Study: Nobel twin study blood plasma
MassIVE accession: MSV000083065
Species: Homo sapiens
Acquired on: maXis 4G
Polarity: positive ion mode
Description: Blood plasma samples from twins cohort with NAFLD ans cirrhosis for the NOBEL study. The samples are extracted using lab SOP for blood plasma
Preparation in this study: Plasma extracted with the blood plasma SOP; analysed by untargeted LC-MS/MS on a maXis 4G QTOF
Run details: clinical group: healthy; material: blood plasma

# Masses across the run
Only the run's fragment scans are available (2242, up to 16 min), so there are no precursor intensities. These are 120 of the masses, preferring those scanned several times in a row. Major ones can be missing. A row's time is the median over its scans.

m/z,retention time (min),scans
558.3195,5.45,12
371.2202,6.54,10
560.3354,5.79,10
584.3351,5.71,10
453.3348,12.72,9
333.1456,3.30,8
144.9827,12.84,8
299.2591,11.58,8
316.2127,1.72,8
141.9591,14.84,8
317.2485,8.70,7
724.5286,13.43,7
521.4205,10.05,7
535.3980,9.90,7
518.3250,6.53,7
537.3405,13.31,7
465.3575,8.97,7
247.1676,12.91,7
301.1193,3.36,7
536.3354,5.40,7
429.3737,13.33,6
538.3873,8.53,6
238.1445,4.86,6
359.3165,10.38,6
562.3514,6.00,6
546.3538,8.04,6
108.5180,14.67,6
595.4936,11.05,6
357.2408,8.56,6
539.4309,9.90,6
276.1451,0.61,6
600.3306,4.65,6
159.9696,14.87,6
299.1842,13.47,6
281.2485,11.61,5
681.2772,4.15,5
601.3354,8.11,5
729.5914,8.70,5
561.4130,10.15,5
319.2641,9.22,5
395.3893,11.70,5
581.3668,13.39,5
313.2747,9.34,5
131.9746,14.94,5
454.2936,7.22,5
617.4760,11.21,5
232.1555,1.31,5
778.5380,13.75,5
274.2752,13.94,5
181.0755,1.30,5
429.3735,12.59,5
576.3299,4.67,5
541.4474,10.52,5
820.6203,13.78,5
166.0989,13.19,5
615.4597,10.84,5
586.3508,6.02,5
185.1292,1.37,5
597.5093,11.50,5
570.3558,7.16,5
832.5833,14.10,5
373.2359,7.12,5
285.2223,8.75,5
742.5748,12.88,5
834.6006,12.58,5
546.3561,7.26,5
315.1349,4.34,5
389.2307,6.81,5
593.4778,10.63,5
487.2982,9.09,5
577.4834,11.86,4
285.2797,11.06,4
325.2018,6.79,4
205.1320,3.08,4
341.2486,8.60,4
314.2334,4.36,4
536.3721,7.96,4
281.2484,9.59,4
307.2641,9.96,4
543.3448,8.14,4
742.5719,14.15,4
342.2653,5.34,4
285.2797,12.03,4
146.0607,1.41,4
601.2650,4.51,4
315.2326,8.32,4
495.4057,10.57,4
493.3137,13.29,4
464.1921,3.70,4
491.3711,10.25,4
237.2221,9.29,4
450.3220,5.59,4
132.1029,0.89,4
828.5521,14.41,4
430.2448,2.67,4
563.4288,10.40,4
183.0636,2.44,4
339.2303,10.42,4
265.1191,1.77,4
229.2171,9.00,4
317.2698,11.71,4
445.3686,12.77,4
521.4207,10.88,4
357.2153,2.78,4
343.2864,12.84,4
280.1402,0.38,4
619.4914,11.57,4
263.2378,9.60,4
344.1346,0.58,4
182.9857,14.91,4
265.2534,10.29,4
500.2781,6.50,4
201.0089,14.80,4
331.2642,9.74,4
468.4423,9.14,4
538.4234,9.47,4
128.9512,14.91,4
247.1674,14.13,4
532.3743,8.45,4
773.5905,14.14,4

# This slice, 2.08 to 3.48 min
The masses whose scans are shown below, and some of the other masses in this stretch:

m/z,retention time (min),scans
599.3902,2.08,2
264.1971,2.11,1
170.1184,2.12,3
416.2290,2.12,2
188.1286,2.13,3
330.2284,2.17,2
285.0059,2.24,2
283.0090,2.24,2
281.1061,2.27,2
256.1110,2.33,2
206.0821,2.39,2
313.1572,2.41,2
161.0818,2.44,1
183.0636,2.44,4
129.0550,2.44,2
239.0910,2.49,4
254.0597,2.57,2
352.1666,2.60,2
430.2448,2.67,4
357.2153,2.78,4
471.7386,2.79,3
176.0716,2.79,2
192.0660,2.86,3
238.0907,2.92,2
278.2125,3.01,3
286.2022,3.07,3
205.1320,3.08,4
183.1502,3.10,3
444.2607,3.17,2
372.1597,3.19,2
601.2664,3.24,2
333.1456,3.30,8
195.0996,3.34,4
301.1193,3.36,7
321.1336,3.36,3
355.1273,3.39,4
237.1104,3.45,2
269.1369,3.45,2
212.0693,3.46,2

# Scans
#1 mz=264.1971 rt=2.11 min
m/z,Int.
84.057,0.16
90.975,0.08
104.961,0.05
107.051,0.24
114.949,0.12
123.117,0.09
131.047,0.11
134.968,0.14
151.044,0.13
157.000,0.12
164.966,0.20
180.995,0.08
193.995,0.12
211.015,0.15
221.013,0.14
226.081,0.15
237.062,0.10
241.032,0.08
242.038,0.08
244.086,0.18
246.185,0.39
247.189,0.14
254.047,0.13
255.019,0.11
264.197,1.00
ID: Tentative composition C16H26NO2+. Some main peaks are unassigned, so the spectrum may be mixed.

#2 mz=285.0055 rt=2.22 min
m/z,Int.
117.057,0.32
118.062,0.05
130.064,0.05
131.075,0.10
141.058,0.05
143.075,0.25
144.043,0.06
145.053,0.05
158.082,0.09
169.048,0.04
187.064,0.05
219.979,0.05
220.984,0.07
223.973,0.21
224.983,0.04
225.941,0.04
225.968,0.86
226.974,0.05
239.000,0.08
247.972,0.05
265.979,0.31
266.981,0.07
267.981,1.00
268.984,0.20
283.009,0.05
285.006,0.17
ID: Tentative composition C11H12BrN2O2+. The selected precursor is its M+2 isotope peak.

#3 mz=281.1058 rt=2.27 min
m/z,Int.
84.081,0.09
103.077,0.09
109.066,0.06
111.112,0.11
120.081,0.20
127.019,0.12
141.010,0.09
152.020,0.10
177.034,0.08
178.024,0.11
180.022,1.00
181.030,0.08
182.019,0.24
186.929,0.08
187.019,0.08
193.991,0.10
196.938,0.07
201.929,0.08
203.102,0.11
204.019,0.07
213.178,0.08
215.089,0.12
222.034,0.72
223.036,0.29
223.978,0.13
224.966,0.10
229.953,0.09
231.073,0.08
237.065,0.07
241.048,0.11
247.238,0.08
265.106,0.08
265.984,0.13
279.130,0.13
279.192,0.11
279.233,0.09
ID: Tentative composition C14H18ClN2O2+.
Assigned peaks: 222.034 C11H9ClNO2+; 180.022 C9H7ClNO+; 141.010 C7H6ClO+; 120.081 C8H10N+; 109.066 C7H9O+; 84.081 C5H10N+

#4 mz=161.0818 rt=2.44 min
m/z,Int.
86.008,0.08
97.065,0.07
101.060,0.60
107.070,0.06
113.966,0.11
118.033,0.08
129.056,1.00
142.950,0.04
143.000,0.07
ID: C7H13O4+; most likely C7H12O4 as [M+H]+. No structure assigned.
Assigned peaks: 129.056 C6H9O3+; 107.070 C4H11O3+; 101.060 C5H9O2+; 97.065 C6H9O+

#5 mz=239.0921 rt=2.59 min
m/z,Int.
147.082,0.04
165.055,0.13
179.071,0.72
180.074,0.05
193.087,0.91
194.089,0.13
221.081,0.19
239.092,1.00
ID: C12H15O5+; most likely C12H14O5 as [M+H]+. No structure assigned.
Assigned peaks: 239.092 precursor; 221.081 C12H13O4+; 193.087 C11H13O3+; 179.071 C10H11O3+; 165.055 C9H9O3+; 147.082 C10H11O+
Chance of each structure for C12H14O5 [M+H]+: 22% 3-carboxy-4-methyl-5-propylene-2-furanpropanoic acid, CC=Cc1oc(CCC(=O)O)c(C(=O)O)c1C; 5% 3,4-dimethyl-5-carboxyethyl-2-furanacrylic acid, Cc1c(C=CC(=O)O)oc(CCC(=O)O)c1C; 73% other

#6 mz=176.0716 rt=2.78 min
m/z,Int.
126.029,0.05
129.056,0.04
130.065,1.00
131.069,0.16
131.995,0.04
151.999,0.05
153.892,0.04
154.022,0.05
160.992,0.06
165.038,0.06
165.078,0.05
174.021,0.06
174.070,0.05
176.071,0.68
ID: C10H10NO2+; most likely C10H9NO2 as [M+H]+. No structure assigned.
Assigned peaks: 176.071 precursor; 130.065 C9H8N+
Chance of each structure for C10H9NO2 [M+H]+: 29% Indole-3-acetic acid, O=C(O)Cc1c[nH]c2ccccc12; 71% other

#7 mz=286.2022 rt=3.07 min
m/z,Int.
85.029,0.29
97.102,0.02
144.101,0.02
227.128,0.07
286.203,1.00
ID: Ion formula C15H28NO4+; adduct and structure open. Class: Fatty Acyls.
Assigned peaks: 286.203 precursor; 227.128 C12H19O4+; 97.102 C7H13+; 85.029 C4H5O2+

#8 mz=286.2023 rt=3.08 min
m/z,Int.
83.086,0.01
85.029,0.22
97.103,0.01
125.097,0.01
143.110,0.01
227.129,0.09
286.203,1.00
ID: Ion formula C15H28NO4+; adduct and structure open. Class: Fatty Acyls.
Assigned peaks: 286.203 precursor; 227.129 C12H19O4+; 125.097 C8H13O+; 85.029 C4H5O2+; 83.086 C6H11+

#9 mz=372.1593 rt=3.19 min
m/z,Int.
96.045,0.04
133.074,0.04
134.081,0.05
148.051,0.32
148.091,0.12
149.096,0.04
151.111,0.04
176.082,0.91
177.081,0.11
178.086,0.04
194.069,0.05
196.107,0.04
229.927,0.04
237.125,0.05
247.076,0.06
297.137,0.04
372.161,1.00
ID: Best structure, with high confidence: Trazodone, O=c1n(CCCN2CCN(c3cccc(Cl)c3)CC2)nc2ccccn12 (C19H22ClN5O, [M+H]+). Class: Diazinanes.
Assigned peaks: 372.161 precursor; 247.076 C12H12ClN4+; 176.082 C9H10N3O+; 148.051 C7H6N3O+; 96.045 C5H6NO+
Chance of each structure for C19H22ClN5O [M+H]+: 92% Trazodone, O=c1n(CCCN2CCN(c3cccc(Cl)c3)CC2)nc2ccccn12; 8% other

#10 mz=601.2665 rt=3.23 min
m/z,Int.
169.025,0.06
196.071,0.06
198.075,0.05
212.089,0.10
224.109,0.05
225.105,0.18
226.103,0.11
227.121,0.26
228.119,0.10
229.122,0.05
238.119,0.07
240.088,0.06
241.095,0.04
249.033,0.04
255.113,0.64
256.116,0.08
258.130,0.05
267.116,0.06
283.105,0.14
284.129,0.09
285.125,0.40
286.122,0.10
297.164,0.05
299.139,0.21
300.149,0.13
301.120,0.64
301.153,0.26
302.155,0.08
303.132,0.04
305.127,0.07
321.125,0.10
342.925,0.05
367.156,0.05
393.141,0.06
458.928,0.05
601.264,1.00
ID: C33H37N4O7+; most likely C33H36N4O7 as [M+H]+. No structure assigned. Class: Tetrapyrroles and derivatives.
Assigned peaks: 601.264 precursor; 393.141 C17H21N4O7+; 321.125 C19H17N2O3+; 301.120 C16H17N2O4+; 300.149 C20H18N3+; 299.139 C17H19N2O3+; 297.164 C23H21+; 285.125 C16H17N2O3+; 284.129 C17H18NO3+; 283.105 C11H15N4O5+; 255.113 C15H15N2O2+; 241.095 C9H13N4O4+; 240.088 C11H14NO5+; 238.119 C11H16N3O3+; 229.122 C15H17O2+; 228.119 C6H18N3O6+; 226.103 C6H16N3O6+; 224.109 C15H14NO+; 212.089 C5H14N3O6+; 169.025 C6H5N2O4+

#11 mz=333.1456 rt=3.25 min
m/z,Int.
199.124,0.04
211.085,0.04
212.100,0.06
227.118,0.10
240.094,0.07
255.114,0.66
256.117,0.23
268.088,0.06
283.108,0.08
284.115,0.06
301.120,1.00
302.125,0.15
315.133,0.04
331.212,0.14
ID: C17H21N2O5+; most likely C17H20N2O5 as [M+H]+. No structure assigned.
Assigned peaks: 301.120 C16H17N2O4+; 283.108 C16H15N2O3+; 255.114 C15H15N2O2+; 227.118 C14H15N2O+; 199.124 C13H15N2+

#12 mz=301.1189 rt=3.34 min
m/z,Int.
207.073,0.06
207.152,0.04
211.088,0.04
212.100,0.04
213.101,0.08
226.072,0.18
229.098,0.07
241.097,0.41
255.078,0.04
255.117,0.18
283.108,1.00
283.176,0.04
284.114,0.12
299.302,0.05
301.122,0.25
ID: C16H17N2O4+; most likely C16H16N2O4 as [M+H]+. No structure assigned.
Assigned peaks: 301.122 precursor; 283.108 C16H15N2O3+; 255.078 C14H11N2O3+; 241.097 C14H13N2O2+; 229.098 C13H13N2O2+; 211.088 C13H11N2O+

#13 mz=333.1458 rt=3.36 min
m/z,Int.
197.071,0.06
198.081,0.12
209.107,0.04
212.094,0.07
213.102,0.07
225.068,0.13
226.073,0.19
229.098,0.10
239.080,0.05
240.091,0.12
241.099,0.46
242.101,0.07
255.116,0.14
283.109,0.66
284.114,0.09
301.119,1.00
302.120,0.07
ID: C17H21N2O5+; most likely C17H20N2O5 as [M+H]+. No structure assigned.
Assigned peaks: 301.119 C16H17N2O4+; 283.109 C16H15N2O3+; 241.099 C14H13N2O2+; 240.091 C14H12N2O2+•; 229.098 C13H13N2O2+; 226.073 C13H10N2O2+•; 213.102 C13H13N2O+; 209.107 C14H13N2+; 197.071 C12H9N2O+

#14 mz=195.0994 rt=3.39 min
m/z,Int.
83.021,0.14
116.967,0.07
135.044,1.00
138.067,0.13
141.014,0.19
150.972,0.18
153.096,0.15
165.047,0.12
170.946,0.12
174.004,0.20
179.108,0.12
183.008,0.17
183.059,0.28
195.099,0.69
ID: Tentative composition C9H16NaO3+. A better scan would help confirm this.

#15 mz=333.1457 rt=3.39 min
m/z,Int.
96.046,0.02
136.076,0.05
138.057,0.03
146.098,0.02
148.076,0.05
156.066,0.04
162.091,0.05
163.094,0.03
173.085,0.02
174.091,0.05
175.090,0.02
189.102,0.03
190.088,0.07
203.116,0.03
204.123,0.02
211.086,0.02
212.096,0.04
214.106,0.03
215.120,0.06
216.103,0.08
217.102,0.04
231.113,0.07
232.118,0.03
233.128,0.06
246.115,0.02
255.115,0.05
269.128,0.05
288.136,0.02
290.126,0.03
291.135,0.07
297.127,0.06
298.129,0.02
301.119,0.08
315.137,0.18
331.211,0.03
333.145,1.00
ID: Tentative composition C17H21N2O5+.
Assigned peaks: 333.145 precursor; 315.137 C17H19N2O4+; 301.119 C16H17N2O4+; 291.135 C15H19N2O4+; 290.126 C15H18N2O4+•; 269.128 C16H17N2O2+; 255.115 C15H15N2O2+; 246.115 C14H16NO3+; 233.128 C13H17N2O2+; 231.113 C13H15N2O2+; 216.103 C13H14NO2+; 212.096 C13H12N2O+•; 211.086 C13H11N2O+; 189.102 C11H13N2O+; 174.091 C11H12NO+; 173.085 C11H11NO+•; 162.091 C10H12NO+; 156.066 C7H10NO3+; 148.076 C9H10NO+; 146.098 C10H12N+; 136.076 C8H10NO+

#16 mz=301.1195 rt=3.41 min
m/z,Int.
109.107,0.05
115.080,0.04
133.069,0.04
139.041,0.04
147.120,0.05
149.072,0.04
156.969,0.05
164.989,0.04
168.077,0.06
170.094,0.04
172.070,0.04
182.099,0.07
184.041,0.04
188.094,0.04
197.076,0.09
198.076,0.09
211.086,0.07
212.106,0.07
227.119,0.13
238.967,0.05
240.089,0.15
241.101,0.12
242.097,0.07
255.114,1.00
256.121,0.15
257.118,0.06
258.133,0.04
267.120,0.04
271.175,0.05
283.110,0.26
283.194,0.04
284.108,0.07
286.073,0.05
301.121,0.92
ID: C16H17N2O4+; most likely C16H16N2O4 as [M+H]+. No structure assigned.
Assigned peaks: 301.121 precursor; 283.110 C16H15N2O3+; 256.121 C15H16N2O2+•; 255.114 C15H15N2O2+; 240.089 C14H12N2O2+•; 227.119 C14H15N2O+; 212.106 C14H14NO+; 211.086 C13H11N2O+; 198.076 C9H12NO4+; 149.072 C8H9N2O+

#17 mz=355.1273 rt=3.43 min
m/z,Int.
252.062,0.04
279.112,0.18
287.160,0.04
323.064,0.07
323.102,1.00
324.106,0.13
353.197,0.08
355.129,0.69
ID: Tentative composition C17H20N2NaO5+.
Assigned peaks: 355.129 precursor; 323.102 C16H16N2NaO4+; 279.112 C15H16N2NaO2+

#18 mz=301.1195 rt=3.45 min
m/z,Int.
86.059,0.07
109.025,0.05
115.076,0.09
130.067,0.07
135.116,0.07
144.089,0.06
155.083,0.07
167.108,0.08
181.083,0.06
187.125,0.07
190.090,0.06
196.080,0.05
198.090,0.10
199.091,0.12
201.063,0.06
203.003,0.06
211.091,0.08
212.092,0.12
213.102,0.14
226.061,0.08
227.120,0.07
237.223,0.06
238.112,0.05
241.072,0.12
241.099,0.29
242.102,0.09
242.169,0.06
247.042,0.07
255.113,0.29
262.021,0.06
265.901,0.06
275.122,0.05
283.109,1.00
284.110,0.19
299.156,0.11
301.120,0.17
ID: C16H17N2O4+; most likely C16H16N2O4 as [M+H]+. No structure assigned.
Assigned peaks: 301.120 precursor; 283.109 C16H15N2O3+; 255.113 C15H15N2O2+; 241.099 C14H13N2O2+; 213.102 C13H13N2O+; 212.092 C10H14NO4+; 155.083 C7H11N2O2+; 115.076 C6H11O2+

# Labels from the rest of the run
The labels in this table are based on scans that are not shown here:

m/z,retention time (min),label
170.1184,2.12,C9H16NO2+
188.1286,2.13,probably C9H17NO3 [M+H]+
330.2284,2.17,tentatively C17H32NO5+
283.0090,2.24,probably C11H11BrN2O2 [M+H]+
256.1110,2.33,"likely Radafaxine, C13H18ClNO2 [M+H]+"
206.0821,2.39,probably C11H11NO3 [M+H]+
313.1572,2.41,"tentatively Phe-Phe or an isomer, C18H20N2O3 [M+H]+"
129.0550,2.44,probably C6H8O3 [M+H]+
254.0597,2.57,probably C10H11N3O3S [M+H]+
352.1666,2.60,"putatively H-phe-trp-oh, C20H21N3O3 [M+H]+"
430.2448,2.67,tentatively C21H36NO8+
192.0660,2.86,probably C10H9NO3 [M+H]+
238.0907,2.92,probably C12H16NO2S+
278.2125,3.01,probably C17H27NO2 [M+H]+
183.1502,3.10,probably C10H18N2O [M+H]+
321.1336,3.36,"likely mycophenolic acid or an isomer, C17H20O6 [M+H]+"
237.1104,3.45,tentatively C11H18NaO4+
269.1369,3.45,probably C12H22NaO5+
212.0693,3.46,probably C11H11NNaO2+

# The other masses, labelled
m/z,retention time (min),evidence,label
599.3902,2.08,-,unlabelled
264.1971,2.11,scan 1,tentatively C16H26NO2+ (the spectrum may be mixed)
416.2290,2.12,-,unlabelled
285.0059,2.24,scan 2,perhaps an isotope peak of C11H12BrN2O2+
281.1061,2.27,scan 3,tentatively C14H18ClN2O2+
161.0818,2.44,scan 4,probably C7H12O4 [M+H]+
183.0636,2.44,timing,probably [M+Na]+ of the molecule that gives 161.0818 (C7H12O4)
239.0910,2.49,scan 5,probably C12H14O5 [M+H]+
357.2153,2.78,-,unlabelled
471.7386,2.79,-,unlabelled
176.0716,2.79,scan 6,probably C10H9NO2 [M+H]+
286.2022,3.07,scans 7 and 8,C15H28NO4+
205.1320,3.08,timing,probably [M+Na]+ of the molecule that gives 183.1502 (C10H18N2O)
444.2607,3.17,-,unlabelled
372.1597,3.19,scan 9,"Trazodone, C19H22ClN5O [M+H]+"
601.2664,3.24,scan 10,probably C33H36N4O7 [M+H]+
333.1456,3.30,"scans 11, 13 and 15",probably C17H20N2O5 [M+H]+
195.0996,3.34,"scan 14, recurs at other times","tentatively C9H16NaO3+ (perhaps background, or a peak's tail)"
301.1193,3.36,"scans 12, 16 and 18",probably C16H16N2O4 [M+H]+
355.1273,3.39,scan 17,tentatively C17H20N2NaO5+

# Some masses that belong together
- At 2.44 min, 2 masses probably come from one molecule, C7H12O4: 161.0818 [M+H]+ and 183.0636 [M+Na]+.
- At 3.10 min, 2 masses probably come from one molecule, C10H18N2O: 183.1502 [M+H]+ and 205.1320 [M+Na]+.